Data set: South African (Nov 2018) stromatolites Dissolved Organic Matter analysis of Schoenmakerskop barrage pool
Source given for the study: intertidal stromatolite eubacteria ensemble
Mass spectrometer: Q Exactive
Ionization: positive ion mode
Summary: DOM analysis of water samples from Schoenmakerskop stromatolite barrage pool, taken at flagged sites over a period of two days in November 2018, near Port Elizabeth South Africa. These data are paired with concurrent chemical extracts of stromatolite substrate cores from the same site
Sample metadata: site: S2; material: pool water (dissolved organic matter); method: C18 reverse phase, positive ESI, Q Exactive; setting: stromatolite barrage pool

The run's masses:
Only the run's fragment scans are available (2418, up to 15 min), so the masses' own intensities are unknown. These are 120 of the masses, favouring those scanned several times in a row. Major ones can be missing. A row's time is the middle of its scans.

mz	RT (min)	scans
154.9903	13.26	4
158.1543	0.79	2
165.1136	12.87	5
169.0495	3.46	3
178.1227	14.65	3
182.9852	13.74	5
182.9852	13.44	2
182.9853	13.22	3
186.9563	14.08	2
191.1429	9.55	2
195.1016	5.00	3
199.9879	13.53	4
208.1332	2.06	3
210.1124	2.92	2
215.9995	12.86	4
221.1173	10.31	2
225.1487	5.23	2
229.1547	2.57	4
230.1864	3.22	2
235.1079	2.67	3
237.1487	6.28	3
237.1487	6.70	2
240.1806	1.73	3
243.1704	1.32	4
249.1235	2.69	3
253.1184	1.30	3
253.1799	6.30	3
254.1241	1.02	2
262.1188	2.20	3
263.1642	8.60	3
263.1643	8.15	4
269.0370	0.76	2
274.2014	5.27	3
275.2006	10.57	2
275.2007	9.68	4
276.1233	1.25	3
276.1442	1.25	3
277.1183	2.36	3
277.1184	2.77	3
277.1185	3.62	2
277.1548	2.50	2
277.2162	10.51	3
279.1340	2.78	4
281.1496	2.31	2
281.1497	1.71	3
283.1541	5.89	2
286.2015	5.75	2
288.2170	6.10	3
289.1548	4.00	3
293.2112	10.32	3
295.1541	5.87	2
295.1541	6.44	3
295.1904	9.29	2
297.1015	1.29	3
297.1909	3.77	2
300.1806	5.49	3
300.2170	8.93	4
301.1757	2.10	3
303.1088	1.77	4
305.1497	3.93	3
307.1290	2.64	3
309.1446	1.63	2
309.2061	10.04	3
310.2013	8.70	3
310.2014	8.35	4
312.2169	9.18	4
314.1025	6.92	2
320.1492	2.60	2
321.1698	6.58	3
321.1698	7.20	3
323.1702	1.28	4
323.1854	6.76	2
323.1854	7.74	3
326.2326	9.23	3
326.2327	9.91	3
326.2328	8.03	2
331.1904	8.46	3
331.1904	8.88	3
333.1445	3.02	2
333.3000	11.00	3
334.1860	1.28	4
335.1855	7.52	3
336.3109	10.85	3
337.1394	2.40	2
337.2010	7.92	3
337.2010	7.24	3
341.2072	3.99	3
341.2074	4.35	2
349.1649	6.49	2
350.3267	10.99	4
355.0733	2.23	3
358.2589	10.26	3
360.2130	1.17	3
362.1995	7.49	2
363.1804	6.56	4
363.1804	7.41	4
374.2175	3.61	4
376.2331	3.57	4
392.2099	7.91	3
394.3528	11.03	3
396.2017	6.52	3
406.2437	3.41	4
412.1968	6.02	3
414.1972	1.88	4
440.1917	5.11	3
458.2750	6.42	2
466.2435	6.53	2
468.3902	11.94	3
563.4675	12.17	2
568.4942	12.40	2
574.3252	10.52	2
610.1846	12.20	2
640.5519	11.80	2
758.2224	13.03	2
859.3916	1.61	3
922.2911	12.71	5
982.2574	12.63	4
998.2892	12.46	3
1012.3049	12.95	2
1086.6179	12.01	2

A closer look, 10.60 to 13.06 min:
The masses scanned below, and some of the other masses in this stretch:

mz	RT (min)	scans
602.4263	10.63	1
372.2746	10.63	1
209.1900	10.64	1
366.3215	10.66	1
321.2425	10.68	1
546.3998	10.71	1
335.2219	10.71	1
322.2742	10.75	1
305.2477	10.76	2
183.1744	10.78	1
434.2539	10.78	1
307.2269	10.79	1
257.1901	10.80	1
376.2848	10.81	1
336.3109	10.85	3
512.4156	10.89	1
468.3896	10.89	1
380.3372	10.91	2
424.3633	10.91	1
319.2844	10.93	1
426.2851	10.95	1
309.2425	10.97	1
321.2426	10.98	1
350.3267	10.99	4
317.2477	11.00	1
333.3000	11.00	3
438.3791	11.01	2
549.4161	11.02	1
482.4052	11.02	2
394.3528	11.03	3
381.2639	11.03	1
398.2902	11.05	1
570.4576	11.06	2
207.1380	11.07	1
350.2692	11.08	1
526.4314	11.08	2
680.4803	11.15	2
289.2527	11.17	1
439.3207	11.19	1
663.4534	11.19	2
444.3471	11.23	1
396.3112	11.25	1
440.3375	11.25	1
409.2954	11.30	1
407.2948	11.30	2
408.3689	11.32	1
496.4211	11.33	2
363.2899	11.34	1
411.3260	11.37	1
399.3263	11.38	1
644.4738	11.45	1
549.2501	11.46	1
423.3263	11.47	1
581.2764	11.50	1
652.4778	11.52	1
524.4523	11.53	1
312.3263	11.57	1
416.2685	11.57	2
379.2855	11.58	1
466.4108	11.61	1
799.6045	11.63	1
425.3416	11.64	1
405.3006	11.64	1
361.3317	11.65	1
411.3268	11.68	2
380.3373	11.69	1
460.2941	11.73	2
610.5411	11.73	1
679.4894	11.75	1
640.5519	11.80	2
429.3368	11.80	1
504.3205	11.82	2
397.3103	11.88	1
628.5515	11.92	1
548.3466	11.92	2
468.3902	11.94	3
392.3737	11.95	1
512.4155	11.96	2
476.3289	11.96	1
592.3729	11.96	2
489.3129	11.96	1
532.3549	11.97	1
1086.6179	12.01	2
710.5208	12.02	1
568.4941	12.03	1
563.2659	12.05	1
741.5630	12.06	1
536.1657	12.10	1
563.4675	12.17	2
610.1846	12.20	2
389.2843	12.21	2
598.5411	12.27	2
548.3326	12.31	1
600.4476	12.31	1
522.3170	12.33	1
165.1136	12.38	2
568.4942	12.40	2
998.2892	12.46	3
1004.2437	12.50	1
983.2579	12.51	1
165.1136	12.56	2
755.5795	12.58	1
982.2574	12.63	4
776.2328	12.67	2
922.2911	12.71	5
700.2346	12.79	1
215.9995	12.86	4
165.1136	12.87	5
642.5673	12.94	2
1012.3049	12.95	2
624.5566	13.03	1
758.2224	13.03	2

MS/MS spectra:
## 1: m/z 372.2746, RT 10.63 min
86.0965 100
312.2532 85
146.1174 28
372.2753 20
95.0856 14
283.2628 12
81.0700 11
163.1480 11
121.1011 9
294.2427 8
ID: Likely formula C20H37NO5 ([M+H]+, ion C20H38NO5+). Estimated probability 0.96. Class: Carboxylic acids and derivatives.
Peaks: 81.0700 = C6H9+ | 86.0965 = C5H12N+ | 95.0856 = C7H11+ | 146.1174 = C7H16NO2+ | 163.1480 = C12H19+ | 283.2628 = C18H35O2+ | 294.2427 = C18H32NO2+ | 312.2532 = C18H34NO3+ | 372.2753 = precursor

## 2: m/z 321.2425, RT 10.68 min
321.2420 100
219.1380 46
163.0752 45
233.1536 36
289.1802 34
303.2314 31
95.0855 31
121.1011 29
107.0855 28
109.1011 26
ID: Composition C20H33O3+; not identified further. Estimated probability 1.00.
Peaks: 95.0855 = C7H11+ | 107.0855 = C8H11+ | 109.1011 = C8H13+ | 163.0752 = C10H11O2+ | 219.1380 = C14H19O2+ | 233.1536 = C15H21O2+ | 303.2314 = C20H31O2+ | 321.2420 = precursor

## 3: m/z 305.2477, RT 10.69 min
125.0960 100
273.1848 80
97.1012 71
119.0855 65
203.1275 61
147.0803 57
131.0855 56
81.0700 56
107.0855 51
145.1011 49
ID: Composition C20H33O2+; not identified further. Estimated probability 1.00.
Peaks: 81.0700 = C6H9+ | 97.1012 = C7H13+ | 107.0855 = C8H11+ | 119.0855 = C9H11+ | 125.0960 = C8H13O+ | 131.0855 = C10H11+ | 145.1011 = C11H13+ | 147.0803 = C10H11O+

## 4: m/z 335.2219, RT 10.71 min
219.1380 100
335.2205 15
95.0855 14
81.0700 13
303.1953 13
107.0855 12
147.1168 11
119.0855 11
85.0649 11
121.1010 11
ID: Composition C20H31O4+; not identified further. Estimated probability 1.00.
Peaks: 81.0700 = C6H9+ | 85.0649 = C5H9O+ | 95.0855 = C7H11+ | 107.0855 = C8H11+ | 119.0855 = C9H11+ | 147.1168 = C11H15+ | 219.1380 = C14H19O2+ | 303.1953 = C19H27O3+ | 335.2205 = precursor

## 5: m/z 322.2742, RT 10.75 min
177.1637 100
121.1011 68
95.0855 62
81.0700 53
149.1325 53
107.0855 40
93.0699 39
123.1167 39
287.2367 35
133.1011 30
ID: Composition C20H36NO2+; not identified further. Estimated probability 1.00.
Peaks: 81.0700 = C6H9+ | 93.0699 = C7H9+ | 95.0855 = C7H11+ | 107.0855 = C8H11+ | 123.1167 = C9H15+ | 133.1011 = C10H13+ | 149.1325 = C11H17+ | 177.1637 = C13H21+ | 287.2367 = C20H31O+

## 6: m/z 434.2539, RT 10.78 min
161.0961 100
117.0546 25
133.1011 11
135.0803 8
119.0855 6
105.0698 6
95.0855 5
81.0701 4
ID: Composition C24H36NO6+; not identified further. Estimated probability 0.97.
Peaks: 81.0701 = C6H9+ | 95.0855 = C7H11+ | 105.0698 = C8H9+ | 117.0546 = C5H9O3+ | 119.0855 = C9H11+ | 133.1011 = C10H13+ | 135.0803 = C9H11O+ | 161.0961 = C11H13O+

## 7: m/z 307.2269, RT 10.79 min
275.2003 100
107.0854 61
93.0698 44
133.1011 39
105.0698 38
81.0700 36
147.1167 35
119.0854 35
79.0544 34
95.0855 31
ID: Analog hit: FA 18:2;O3 | [M+H-2H2O]+ | delta +14.0157 | +CH2. 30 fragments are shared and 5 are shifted. That gives C19H31O3+. Suggests one more CH2 (methylated form or homolog). Treat the relationship as a lead only.
Peaks: 79.0544 = C6H7+ | 81.0700 = C6H9+ | 93.0698 = C7H9+ | 95.0855 = C7H11+ | 105.0698 = C8H9+ | 107.0854 = C8H11+ | 119.0854 = C9H11+ | 133.1011 = C10H13+ | 147.1167 = C11H15+ | 275.2003 = C18H27O2+

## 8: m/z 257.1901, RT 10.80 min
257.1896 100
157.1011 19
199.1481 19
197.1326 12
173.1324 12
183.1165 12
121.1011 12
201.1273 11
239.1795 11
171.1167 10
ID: Composition C18H25O+; not identified further. Estimated probability 1.00. Class: Prenol lipids.
Peaks: 157.1011 = C12H13+ | 171.1167 = C13H15+ | 173.1324 = C13H17+ | 183.1165 = C14H15+ | 197.1326 = C15H17+ | 199.1481 = C15H19+ | 201.1273 = C14H17O+ | 239.1795 = C18H23+ | 257.1896 = precursor

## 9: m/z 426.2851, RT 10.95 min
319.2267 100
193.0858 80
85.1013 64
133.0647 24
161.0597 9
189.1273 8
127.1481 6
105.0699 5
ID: Composition C23H40NO6+; not identified further. Estimated probability 0.97.
Peaks: 85.1013 = C6H13+ | 105.0699 = C8H9+ | 127.1481 = C9H19+ | 133.0647 = C9H9O+ | 161.0597 = C10H9O2+ | 189.1273 = C13H17O+ | 193.0858 = C11H13O3+ | 319.2267 = C20H31O3+

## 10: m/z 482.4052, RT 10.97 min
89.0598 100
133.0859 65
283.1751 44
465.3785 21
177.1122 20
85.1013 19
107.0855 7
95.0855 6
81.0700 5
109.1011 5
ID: Likely formula C25H52O7 ([M+NH4]+, ion C25H56NO7+). Estimated probability 0.95.
Peaks: 81.0700 = C6H9+ | 85.1013 = C6H13+ | 95.0855 = C7H11+ | 107.0855 = C8H11+ | 109.1011 = C8H13+ | 283.1751 = C12H27O7+ | 465.3785 = C25H53O7+

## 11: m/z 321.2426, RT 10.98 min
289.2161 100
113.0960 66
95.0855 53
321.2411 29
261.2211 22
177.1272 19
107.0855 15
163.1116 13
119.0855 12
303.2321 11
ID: Composition C20H33O3+; not identified further. Estimated probability 1.00.
Peaks: 95.0855 = C7H11+ | 107.0855 = C8H11+ | 113.0960 = C7H13O+ | 119.0855 = C9H11+ | 163.1116 = C11H15O+ | 177.1272 = C12H17O+ | 261.2211 = C18H29O+ | 289.2161 = C19H29O2+ | 303.2321 = C20H31O2+ | 321.2411 = precursor

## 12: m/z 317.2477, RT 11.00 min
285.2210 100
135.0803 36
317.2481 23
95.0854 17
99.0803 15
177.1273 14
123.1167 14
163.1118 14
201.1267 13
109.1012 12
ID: Likely formula C21H32O2 ([M+H]+, ion C21H33O2+). Estimated probability 0.77.
Peaks: 95.0854 = C7H11+ | 99.0803 = C6H11O+ | 109.1012 = C8H13+ | 123.1167 = C9H15+ | 135.0803 = C9H11O+ | 163.1118 = C11H15O+ | 177.1273 = C12H17O+ | 201.1267 = C14H17O+ | 285.2210 = C20H29O+ | 317.2481 = precursor
Chance of each structure for C21H32O2 [M+H]+: 0.10 COCC1=C2CC3(C)CCC(C(C)C)=C3CC(=O)C(C)C2CC1 | 0.90 not listed

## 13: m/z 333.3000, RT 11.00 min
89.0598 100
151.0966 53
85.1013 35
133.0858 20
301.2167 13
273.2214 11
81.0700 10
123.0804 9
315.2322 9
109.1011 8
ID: Likely formula C19H40O4 ([M+H]+, ion C19H41O4+). Estimated probability 0.95.
Peaks: 81.0700 = C6H9+ | 85.1013 = C6H13+ | 109.1011 = C8H13+ | 123.0804 = C8H11O+ | 151.0966 = C6H15O4+
Chance of each structure for C19H40O4 [M+H]+: 0.51 2-[2-(2-tridecoxyethoxy)ethoxy]ethanol, CCCCCCCCCCCCCOCCOCCOCCO | 0.49 not listed

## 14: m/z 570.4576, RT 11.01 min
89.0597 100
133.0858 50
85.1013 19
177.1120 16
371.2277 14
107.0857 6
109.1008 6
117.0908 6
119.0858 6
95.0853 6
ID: Likely formula C29H60O9 ([M+NH4]+, ion C29H64NO9+). Estimated probability 0.94.
Peaks: 85.1013 = C6H13+ | 89.0597 = C4H9O2+ | 95.0853 = C7H11+ | 107.0857 = C8H11+ | 109.1008 = C8H13+ | 117.0908 = C6H13O2+ | 119.0858 = C9H11+ | 133.0858 = C6H13O3+ | 177.1120 = C8H17O4+ | 371.2277 = C16H35O9+

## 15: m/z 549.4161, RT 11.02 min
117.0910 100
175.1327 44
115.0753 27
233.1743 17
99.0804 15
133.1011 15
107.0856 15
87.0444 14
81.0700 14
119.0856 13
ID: Formula candidates: C33H57O6+, score 0.64. Under C33H57O6+: peaks explained: 233.1743 C12H25O4+, 175.1327 C9H19O3+, 133.1011 C10H13+, 119.0856 C9H11+, 117.0910 C6H13O2+, 115.0753 C6H11O2+, 107.0856 C8H11+, 99.0804 C6H11O+, 87.0444 C4H7O2+, 81.0700 C6H9+.

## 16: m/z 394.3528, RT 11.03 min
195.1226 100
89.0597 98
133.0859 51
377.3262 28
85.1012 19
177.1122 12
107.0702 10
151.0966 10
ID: Likely formula C21H44O5 ([M+NH4]+, ion C21H48NO5+). Estimated probability 0.95.
Peaks: 85.1012 = C6H13+ | 107.0702 = C4H11O3+ | 151.0966 = C6H15O4+ | 195.1226 = C8H19O5+ | 377.3262 = C21H45O5+
Chance of each structure for C21H44O5 [M+NH4]+: 0.13 2-[2-[2-(2-tridecoxyethoxy)ethoxy]ethoxy]ethanol, CCCCCCCCCCCCCOCCOCCOCCOCCO | 0.06 2-[2-[2-(2-tridecan-7-yloxyethoxy)ethoxy]ethoxy]ethanol, CCCCCCC(CCCCCC)OCCOCCOCCOCCO | 0.04 CCCCCCCCCCCC(C)OCCOCCOCCOCCO (in silico) | 0.77 not listed

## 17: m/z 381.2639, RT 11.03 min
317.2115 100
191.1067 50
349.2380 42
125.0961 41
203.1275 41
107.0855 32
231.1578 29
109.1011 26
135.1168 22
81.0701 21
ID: Composition C22H37O5+; not identified further. Estimated probability 1.00.
Peaks: 81.0701 = C6H9+ | 107.0855 = C8H11+ | 109.1011 = C8H13+ | 125.0961 = C8H13O+ | 135.1168 = C10H15+ | 191.1067 = C12H15O2+ | 203.1275 = C10H19O4+ | 317.2115 = C20H29O3+ | 349.2380 = C21H33O4+

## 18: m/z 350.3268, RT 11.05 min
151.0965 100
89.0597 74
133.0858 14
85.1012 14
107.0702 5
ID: Comes out with scan 13, and the two masses fit one molecule, C19H40O4, as [M+H]+ there and [M+NH4]+ here. Tentatively 2-[2-(2-tridecoxyethoxy)ethoxy]ethanol, CCCCCCCCCCCCCOCCOCCOCCO or a related isomer (C19H40O4, [M+NH4]+). Estimated probability 0.58. Class: Organooxygen compounds.
Peaks: 85.1012 = C6H13+ | 107.0702 = C4H11O3+ | 151.0965 = C6H15O4+

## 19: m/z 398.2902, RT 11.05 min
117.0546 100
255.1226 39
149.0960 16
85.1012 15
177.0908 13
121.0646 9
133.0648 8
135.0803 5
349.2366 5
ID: Composition C22H40NO5+; not identified further. Estimated probability 1.00. Class: Phenol ethers.
Peaks: 85.1012 = C6H13+ | 117.0546 = C5H9O3+ | 121.0646 = C8H9O+ | 133.0648 = C9H9O+ | 135.0803 = C9H11O+ | 149.0960 = C10H13O+ | 177.0908 = C11H13O2+ | 255.1226 = C13H19O5+ | 349.2366 = C21H33O4+

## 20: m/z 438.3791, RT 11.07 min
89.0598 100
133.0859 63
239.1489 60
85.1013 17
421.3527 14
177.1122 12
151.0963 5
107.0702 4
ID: Likely formula C23H48O6 ([M+NH4]+, ion C23H52NO6+). Estimated probability 0.98. Class: Organooxygen compounds.
Peaks: 85.1013 = C6H13+ | 107.0702 = C4H11O3+ | 151.0963 = C6H15O4+ | 239.1489 = C10H23O6+ | 421.3527 = C23H49O6+

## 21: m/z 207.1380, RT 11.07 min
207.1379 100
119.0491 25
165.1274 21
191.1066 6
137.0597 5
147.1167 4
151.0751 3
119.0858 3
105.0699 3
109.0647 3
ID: Composition C13H19O2+; not identified further. Estimated probability 1.00.
Peaks: 105.0699 = C8H9+ | 109.0647 = C7H9O+ | 119.0491 = C8H7O+ | 119.0858 = C9H11+ | 137.0597 = C8H9O2+ | 147.1167 = C11H15+ | 151.0751 = C9H11O2+ | 165.1274 = C11H17O+ | 191.1066 = C12H15O2+ | 207.1379 = precursor

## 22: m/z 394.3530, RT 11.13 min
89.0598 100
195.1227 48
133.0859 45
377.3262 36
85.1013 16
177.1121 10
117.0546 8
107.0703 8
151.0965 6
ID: Likely formula C21H44O5 ([M+NH4]+, ion C21H48NO5+). Estimated probability 0.94.
Peaks: 85.1013 = C6H13+ | 107.0703 = C4H11O3+ | 117.0546 = C5H9O3+ | 151.0965 = C6H15O4+ | 195.1227 = C8H19O5+ | 377.3262 = C21H45O5+
Chance of each structure for C21H44O5 [M+NH4]+: 0.13 2-[2-[2-(2-tridecoxyethoxy)ethoxy]ethoxy]ethanol, CCCCCCCCCCCCCOCCOCCOCCOCCO | 0.06 2-[2-[2-(2-tridecan-7-yloxyethoxy)ethoxy]ethoxy]ethanol, CCCCCCC(CCCCCC)OCCOCCOCCOCCO | 0.04 CCCCCCCCCCCC(C)OCCOCCOCCOCCO (in silico) | 0.77 not listed

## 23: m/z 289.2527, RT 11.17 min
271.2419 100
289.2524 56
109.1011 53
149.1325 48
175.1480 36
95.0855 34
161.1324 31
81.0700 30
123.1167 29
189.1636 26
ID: Likely formula C20H32O ([M+H]+, ion C20H33O+). Estimated probability 0.70. Class: Prenol lipids.
Peaks: 81.0700 = C6H9+ | 95.0855 = C7H11+ | 109.1011 = C8H13+ | 123.1167 = C9H15+ | 149.1325 = C11H17+ | 161.1324 = C12H17+ | 175.1480 = C13H19+ | 189.1636 = C14H21+ | 271.2419 = C20H31+ | 289.2524 = precursor

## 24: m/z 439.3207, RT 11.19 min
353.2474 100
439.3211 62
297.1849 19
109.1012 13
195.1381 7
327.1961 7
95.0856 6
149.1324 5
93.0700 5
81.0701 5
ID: Composition C29H43O3+; not identified further. Estimated probability 0.97.
Peaks: 81.0701 = C6H9+ | 93.0700 = C7H9+ | 95.0856 = C7H11+ | 109.1012 = C8H13+ | 149.1324 = C11H17+ | 195.1381 = C12H19O2+ | 297.1849 = C20H25O2+ | 327.1961 = C21H27O3+ | 353.2474 = C24H33O2+ | 439.3211 = precursor

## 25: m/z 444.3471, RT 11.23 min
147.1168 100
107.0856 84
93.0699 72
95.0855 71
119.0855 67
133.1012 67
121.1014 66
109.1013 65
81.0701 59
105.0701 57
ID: Composition C28H46NO3+; not identified further. Estimated probability 0.99.
Peaks: 81.0701 = C6H9+ | 93.0699 = C7H9+ | 95.0855 = C7H11+ | 105.0701 = C8H9+ | 107.0856 = C8H11+ | 109.1013 = C8H13+ | 119.0855 = C9H11+ | 133.1012 = C10H13+ | 147.1168 = C11H15+

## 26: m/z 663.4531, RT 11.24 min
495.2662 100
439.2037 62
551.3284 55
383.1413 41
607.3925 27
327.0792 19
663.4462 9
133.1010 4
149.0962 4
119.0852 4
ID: Formula C42H63O4P, ion [M+H]+. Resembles Tris(2,4-di-tert-butylphenyl)phosphate (CC(C)(C)c1ccc(OP(=O)(Oc2ccc(C(C)(C)C)cc2C(C)(C)C)Oc2ccc(C(C)(C)C)cc2C(C)(C)C)c(C(C)(C)C)c1) but not peak for peak; possibly an isomer.
Peaks: 383.1413 = C22H24O4P+ | 439.2037 = C26H32O4P+ | 495.2662 = C30H40O4P+ | 551.3284 = C34H48O4P+ | 607.3925 = C38H56O4P+ | 663.4462 = precursor

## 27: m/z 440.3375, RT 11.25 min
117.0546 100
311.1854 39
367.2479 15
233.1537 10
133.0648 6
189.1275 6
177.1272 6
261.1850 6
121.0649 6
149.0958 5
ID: Likely formula C25H42O5 ([M+NH4]+, ion C25H46NO5+). Estimated probability 0.97.
Peaks: 117.0546 = C5H9O3+ | 121.0649 = C8H9O+ | 133.0648 = C9H9O+ | 149.0958 = C10H13O+ | 177.1272 = C12H17O+ | 189.1275 = C13H17O+ | 233.1537 = C15H21O2+ | 311.1854 = C17H27O5+ | 367.2479 = C21H35O5+

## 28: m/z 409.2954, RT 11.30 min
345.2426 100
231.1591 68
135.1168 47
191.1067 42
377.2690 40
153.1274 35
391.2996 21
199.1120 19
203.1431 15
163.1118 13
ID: Composition C24H41O5+; not identified further. Estimated probability 0.96.
Peaks: 135.1168 = C10H15+ | 153.1274 = C10H17O+ | 163.1118 = C11H15O+ | 191.1067 = C12H15O2+ | 199.1120 = C14H15O+ | 203.1431 = C14H19O+ | 231.1591 = C12H23O4+ | 345.2426 = C22H33O3+ | 377.2690 = C23H37O4+

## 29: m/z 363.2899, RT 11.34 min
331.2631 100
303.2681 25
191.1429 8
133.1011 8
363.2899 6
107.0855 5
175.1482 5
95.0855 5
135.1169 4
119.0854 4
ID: Composition C23H39O3+; not identified further. Estimated probability 1.00.
Peaks: 95.0855 = C7H11+ | 107.0855 = C8H11+ | 119.0854 = C9H11+ | 133.1011 = C10H13+ | 135.1169 = C10H15+ | 175.1482 = C13H19+ | 191.1429 = C13H19O+ | 303.2681 = C21H35O+ | 331.2631 = C22H35O2+ | 363.2899 = precursor

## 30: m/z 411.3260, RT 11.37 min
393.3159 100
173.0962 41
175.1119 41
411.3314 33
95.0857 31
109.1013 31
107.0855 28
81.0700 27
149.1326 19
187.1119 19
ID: Composition C28H43O2+; not identified further. Estimated probability 1.00. Class: Steroids and steroid derivatives.
Peaks: 81.0700 = C6H9+ | 95.0857 = C7H11+ | 107.0855 = C8H11+ | 109.1013 = C8H13+ | 149.1326 = C11H17+ | 173.0962 = C12H13O+ | 175.1119 = C12H15O+ | 187.1119 = C13H15O+ | 393.3159 = C28H41O+

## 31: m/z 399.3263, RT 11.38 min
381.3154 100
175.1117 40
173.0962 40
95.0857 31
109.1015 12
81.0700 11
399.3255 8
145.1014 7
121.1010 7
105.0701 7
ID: Composition C27H43O2+; not identified further. Estimated probability 1.00.
Peaks: 81.0700 = C6H9+ | 95.0857 = C7H11+ | 105.0701 = C8H9+ | 109.1015 = C8H13+ | 145.1014 = C11H13+ | 173.0962 = C12H13O+ | 175.1117 = C12H15O+ | 381.3154 = C27H41O+ | 399.3255 = precursor
Chance of each structure for C27H42O2 [M+H]+: 0.12 CC(C)CCCC(C)C1CCC2C3=C(CCC21C)C1(C)CCC(O)CC1=CC3=O | 0.88 not listed

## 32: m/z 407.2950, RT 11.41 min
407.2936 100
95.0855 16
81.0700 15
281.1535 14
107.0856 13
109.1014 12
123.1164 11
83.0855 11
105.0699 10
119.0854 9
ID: Best ion formula, uncertain: C28H39O2+. Estimated probability 0.59.
Peaks: 81.0700 = C6H9+ | 83.0855 = C6H11+ | 95.0855 = C7H11+ | 105.0699 = C8H9+ | 107.0856 = C8H11+ | 109.1014 = C8H13+ | 119.0854 = C9H11+ | 123.1164 = C9H15+ | 281.1535 = C19H21O2+ | 407.2936 = precursor

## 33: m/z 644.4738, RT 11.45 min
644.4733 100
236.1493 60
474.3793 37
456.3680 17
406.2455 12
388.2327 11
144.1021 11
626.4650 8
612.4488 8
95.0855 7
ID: Best ion formula, uncertain: C35H66NO9+.
Peaks: 95.0855 = C7H11+ | 144.1021 = C7H14NO2+ | 236.1493 = C10H22NO5+ | 388.2327 = C19H34NO7+ | 456.3680 = C26H50NO5+ | 474.3793 = C26H52NO6+ | 644.4733 = precursor

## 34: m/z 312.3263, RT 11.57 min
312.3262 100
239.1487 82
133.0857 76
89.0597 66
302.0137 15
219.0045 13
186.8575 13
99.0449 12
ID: Fragments with one fitting formula: 89.0597 C4H9O2+. Commonly read as 89.0597 (polyethylene glycol unit), though other structures fit.

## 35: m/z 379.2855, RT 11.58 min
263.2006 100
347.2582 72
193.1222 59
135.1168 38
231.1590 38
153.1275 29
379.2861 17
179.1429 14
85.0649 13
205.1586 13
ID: Likely formula C23H38O4 ([M+H]+, ion C23H39O4+). Estimated probability 0.93.
Peaks: 85.0649 = C5H9O+ | 135.1168 = C10H15+ | 153.1275 = C10H17O+ | 179.1429 = C12H19O+ | 193.1222 = C12H17O2+ | 205.1586 = C14H21O+ | 231.1590 = C12H23O4+ | 263.2006 = C17H27O2+ | 347.2582 = C22H35O3+ | 379.2861 = precursor

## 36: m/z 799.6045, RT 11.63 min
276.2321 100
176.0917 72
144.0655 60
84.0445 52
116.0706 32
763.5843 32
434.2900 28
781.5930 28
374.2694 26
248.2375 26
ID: Best ion formula, uncertain: C44H83N2O10+. Estimated probability 0.60.
Peaks: 84.0445 = C4H6NO+ | 116.0706 = C5H10NO2+ | 144.0655 = C6H10NO3+ | 176.0917 = C7H14NO4+ | 248.2375 = C17H30N+ | 276.2321 = C18H30NO+ | 374.2694 = C23H36NO3+ | 434.2900 = C25H40NO5+ | 763.5843 = C44H79N2O8+ | 781.5930 = C44H81N2O9+

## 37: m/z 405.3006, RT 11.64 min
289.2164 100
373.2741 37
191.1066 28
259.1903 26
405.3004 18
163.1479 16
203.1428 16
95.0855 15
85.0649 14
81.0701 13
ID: Composition C25H41O4+; not identified further. Estimated probability 0.97.
Peaks: 81.0701 = C6H9+ | 85.0649 = C5H9O+ | 95.0855 = C7H11+ | 163.1479 = C12H19+ | 191.1066 = C12H15O2+ | 203.1428 = C14H19O+ | 259.1903 = C14H27O4+ | 289.2164 = C19H29O2+ | 373.2741 = C24H37O3+ | 405.3004 = precursor

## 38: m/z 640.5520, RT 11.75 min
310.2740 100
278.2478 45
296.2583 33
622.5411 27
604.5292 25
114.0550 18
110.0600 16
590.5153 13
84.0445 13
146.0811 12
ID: Composition C38H74NO6+; not identified further. Estimated probability 0.98.
Peaks: 84.0445 = C4H6NO+ | 110.0600 = C6H8NO+ | 114.0550 = C5H8NO2+ | 146.0811 = C6H12NO3+ | 278.2478 = C18H32NO+ | 296.2583 = C18H34NO2+ | 310.2740 = C19H36NO2+ | 590.5153 = C37H68NO4+ | 604.5292 = C38H70NO4+ | 622.5411 = C38H72NO5+

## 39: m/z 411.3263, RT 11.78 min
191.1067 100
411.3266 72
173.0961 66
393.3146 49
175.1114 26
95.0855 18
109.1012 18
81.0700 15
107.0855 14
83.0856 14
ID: Composition C28H43O2+; not identified further. Estimated probability 1.00. Class: Steroids and steroid derivatives.
Peaks: 81.0700 = C6H9+ | 83.0856 = C6H11+ | 95.0855 = C7H11+ | 107.0855 = C8H11+ | 109.1012 = C8H13+ | 173.0961 = C12H13O+ | 175.1114 = C12H15O+ | 191.1067 = C12H15O2+ | 393.3146 = C28H41O+ | 411.3266 = precursor

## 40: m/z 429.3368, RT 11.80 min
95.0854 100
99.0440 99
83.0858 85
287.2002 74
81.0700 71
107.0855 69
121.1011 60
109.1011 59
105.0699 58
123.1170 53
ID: Composition C28H45O3+; not identified further. Estimated probability 1.00.
Peaks: 81.0700 = C6H9+ | 83.0858 = C6H11+ | 95.0854 = C7H11+ | 99.0440 = C5H7O2+ | 105.0699 = C8H9+ | 107.0855 = C8H11+ | 109.1011 = C8H13+ | 123.1170 = C9H15+ | 287.2002 = C19H27O2+

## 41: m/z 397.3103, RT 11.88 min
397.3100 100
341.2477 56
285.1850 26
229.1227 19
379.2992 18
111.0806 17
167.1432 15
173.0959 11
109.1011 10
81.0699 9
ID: Best ion formula, uncertain: C27H41O2+. Estimated probability 0.85.
Peaks: 81.0699 = C6H9+ | 109.1011 = C8H13+ | 111.0806 = C7H11O+ | 167.1432 = C11H19O+ | 173.0959 = C12H13O+ | 229.1227 = C15H17O2+ | 285.1850 = C19H25O2+ | 341.2477 = C23H33O2+ | 379.2992 = C27H39O+ | 397.3100 = precursor

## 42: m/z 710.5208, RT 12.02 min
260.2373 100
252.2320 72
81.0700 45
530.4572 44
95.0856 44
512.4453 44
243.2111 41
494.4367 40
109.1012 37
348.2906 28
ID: A weak lead: HexCer 34:4;O3, C40H71NO9, [M+H]+. Estimated probability 0.90.
Peaks: 81.0700 = C6H9+ | 95.0856 = C7H11+ | 109.1012 = C8H13+ | 243.2111 = C18H27+ | 252.2320 = C16H30NO+ | 260.2373 = C18H30N+ | 348.2906 = C22H38NO2+ | 512.4453 = C34H58NO2+ | 530.4572 = C34H60NO3+

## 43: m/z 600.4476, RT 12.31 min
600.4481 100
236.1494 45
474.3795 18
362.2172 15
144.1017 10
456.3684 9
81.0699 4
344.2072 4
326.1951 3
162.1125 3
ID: Best ion formula, uncertain: C33H62NO8+. Estimated probability 0.51.
Peaks: 81.0699 = C6H9+ | 144.1017 = C7H14NO2+ | 162.1125 = C7H16NO3+ | 236.1494 = C10H22NO5+ | 326.1951 = C17H28NO5+ | 344.2072 = C17H30NO6+ | 362.2172 = C17H32NO7+ | 456.3684 = C26H50NO5+ | 474.3795 = C26H52NO6+ | 600.4481 = precursor

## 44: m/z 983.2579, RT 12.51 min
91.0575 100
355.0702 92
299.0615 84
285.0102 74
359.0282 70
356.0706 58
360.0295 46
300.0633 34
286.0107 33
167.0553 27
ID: Reads as siloxane background ion. Estimated probability 0.95.

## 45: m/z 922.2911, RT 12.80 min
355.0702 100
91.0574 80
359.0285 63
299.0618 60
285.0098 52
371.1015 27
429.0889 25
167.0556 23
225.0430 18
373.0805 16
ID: Reads as siloxane background ion. Estimated probability 0.95.

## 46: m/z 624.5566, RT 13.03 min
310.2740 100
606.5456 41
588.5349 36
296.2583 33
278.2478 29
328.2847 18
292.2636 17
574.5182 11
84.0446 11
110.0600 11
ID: Composition C38H74NO5+; not identified further. Estimated probability 0.99.
Peaks: 84.0446 = C4H6NO+ | 110.0600 = C6H8NO+ | 278.2478 = C18H32NO+ | 292.2636 = C19H34NO+ | 296.2583 = C18H34NO2+ | 310.2740 = C19H36NO2+ | 328.2847 = C19H38NO3+ | 574.5182 = C37H68NO3+ | 588.5349 = C38H70NO3+ | 606.5456 = C38H72NO4+

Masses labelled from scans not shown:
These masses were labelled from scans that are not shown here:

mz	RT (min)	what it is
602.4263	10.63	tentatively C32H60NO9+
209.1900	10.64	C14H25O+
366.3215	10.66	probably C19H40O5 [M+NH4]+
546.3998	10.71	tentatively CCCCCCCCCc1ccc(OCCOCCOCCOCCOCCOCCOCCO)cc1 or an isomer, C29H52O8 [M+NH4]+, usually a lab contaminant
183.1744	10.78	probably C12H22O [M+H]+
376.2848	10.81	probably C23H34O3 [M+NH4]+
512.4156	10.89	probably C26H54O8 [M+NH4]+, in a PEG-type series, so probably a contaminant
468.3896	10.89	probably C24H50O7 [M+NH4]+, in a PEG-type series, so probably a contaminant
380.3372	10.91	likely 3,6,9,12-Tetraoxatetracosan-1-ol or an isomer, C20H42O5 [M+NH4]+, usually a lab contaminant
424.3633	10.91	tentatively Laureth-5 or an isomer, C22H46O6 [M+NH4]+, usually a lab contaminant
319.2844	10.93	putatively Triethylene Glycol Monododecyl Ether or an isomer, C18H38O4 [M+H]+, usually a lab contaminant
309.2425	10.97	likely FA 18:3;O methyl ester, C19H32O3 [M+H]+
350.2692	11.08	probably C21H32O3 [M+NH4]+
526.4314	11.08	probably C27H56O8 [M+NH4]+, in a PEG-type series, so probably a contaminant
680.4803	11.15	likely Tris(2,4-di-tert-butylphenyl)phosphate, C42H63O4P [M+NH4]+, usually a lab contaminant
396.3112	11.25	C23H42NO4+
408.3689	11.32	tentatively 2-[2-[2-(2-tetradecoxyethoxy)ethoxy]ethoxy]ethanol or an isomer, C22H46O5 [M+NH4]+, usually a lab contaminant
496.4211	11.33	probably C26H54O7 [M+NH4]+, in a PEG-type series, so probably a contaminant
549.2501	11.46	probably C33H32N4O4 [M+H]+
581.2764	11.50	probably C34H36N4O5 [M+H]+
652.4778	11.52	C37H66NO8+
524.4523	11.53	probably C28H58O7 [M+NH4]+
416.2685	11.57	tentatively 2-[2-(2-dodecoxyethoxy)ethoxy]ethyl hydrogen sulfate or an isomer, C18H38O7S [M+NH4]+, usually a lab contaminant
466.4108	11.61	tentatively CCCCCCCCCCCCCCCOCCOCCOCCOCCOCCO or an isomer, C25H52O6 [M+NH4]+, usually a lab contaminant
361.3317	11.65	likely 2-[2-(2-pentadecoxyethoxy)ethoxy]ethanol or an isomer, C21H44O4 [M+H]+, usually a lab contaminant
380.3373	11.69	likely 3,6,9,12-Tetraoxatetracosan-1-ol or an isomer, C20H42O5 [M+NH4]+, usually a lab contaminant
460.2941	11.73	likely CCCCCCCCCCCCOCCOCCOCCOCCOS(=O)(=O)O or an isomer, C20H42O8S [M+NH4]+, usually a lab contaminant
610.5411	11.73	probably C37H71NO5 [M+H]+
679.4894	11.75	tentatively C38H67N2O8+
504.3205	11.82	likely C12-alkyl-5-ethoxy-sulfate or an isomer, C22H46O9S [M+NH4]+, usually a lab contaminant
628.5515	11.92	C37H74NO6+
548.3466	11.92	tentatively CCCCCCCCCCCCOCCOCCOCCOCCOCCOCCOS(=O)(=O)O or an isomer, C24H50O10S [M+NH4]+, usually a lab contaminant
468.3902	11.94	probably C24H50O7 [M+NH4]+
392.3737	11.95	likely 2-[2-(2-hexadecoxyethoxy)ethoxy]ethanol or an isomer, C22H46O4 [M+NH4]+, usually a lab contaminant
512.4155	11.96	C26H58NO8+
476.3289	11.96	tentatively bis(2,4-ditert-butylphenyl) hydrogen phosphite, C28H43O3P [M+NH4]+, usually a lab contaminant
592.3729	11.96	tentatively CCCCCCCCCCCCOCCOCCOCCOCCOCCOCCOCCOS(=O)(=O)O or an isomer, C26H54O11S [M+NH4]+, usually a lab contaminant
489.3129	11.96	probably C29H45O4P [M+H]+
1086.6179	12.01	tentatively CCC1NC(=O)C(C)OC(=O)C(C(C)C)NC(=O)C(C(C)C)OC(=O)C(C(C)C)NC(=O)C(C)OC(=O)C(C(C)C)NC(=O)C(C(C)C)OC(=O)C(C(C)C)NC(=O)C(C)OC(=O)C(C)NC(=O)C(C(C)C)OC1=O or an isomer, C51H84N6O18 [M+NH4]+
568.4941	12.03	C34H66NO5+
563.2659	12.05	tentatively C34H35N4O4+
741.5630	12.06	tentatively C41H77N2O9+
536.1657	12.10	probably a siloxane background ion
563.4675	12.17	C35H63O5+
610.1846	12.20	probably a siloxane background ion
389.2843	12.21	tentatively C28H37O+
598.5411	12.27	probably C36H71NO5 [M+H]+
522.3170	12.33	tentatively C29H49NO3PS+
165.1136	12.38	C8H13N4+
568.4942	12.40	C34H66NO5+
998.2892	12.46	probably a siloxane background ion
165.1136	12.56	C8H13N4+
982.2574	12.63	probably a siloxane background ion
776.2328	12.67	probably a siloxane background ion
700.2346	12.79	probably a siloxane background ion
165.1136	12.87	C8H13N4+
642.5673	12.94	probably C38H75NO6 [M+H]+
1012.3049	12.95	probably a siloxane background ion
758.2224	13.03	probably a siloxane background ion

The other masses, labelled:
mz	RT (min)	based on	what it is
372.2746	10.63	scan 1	probably C20H37NO5 [M+H]+
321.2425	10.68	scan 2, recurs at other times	C20H33O3+ (perhaps background, or a peak's tail)
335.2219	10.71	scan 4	C20H31O4+
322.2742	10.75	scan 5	C20H36NO2+
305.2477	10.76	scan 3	C20H33O2+
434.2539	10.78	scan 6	C24H36NO6+
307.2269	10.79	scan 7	C19H31O3+
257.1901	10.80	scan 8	C18H25O+
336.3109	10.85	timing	probably [M+NH4]+ of the molecule that gives 319.2844 (putatively Triethylene Glycol Monododecyl Ether or an isomer), usually a lab contaminant
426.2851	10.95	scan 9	C23H40NO6+
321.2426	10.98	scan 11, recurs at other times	C20H33O3+ (perhaps background, or a peak's tail)
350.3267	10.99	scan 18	tentatively 2-[2-(2-tridecoxyethoxy)ethoxy]ethanol or an isomer, C19H40O4 [M+NH4]+, usually a lab contaminant
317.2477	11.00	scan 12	probably C21H32O2 [M+H]+
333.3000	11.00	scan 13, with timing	probably [M+H]+ of the molecule that gives 350.3267 (tentatively 2-[2-(2-tridecoxyethoxy)ethoxy]ethanol or an isomer), usually a lab contaminant
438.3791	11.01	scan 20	probably C23H48O6 [M+NH4]+, in a PEG-type series, so probably a contaminant
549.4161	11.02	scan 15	unlabelled
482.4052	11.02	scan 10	probably C25H52O7 [M+NH4]+, in a PEG-type series, so probably a contaminant
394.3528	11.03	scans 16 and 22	probably C21H44O5 [M+NH4]+, in a PEG-type series, so probably a contaminant
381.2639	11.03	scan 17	C22H37O5+
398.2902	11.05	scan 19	C22H40NO5+
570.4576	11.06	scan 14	probably C29H60O9 [M+NH4]+, in a PEG-type series, so probably a contaminant
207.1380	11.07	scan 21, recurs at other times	C13H19O2+ (perhaps background, or a peak's tail)
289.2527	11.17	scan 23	probably C20H32O [M+H]+
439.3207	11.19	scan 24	C29H43O3+
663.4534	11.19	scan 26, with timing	probably [M+H]+ of the molecule that gives 680.4803 (likely Tris(2,4-di-tert-butylphenyl)phosphate), usually a lab contaminant
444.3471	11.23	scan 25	C28H46NO3+
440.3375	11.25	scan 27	probably C25H42O5 [M+NH4]+
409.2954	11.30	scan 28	C24H41O5+
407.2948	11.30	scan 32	tentatively C28H39O2+
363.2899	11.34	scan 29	C23H39O3+
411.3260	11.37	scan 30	C28H43O2+
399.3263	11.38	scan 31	C27H43O2+
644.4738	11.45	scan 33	tentatively C35H66NO9+
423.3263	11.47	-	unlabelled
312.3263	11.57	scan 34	unlabelled
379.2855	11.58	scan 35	probably C23H38O4 [M+H]+
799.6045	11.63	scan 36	tentatively C44H83N2O10+
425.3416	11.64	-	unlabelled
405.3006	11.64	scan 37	C25H41O4+
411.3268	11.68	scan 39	C28H43O2+
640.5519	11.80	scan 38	C38H74NO6+
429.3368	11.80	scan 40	C28H45O3+
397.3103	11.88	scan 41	tentatively C27H41O2+
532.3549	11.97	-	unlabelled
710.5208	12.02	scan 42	tentatively HexCer 34:4;O3, C40H71NO9 [M+H]+
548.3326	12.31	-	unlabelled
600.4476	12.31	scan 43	tentatively C33H62NO8+
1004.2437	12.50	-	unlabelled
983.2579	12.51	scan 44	probably a siloxane background ion
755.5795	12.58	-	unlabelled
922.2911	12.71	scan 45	probably a siloxane background ion
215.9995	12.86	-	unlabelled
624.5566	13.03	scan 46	C38H74NO5+

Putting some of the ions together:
- At 10.93 min, 2 masses probably come from one molecule, putatively Triethylene Glycol Monododecyl Ether or an isomer (C18H38O4), usually a lab contaminant: 319.2844 [M+H]+ and 336.3109 [M+NH4]+.
- At 10.99 min, 2 masses probably come from one molecule, tentatively 2-[2-(2-tridecoxyethoxy)ethoxy]ethanol or an isomer (C19H40O4), usually a lab contaminant: 350.3267 [M+NH4]+ and 333.3000 [M+H]+.
- At 11.15 min, 2 masses probably come from one molecule, likely Tris(2,4-di-tert-butylphenyl)phosphate (C42H63O4P), usually a lab contaminant: 680.4803 [M+NH4]+ and 663.4534 [M+H]+.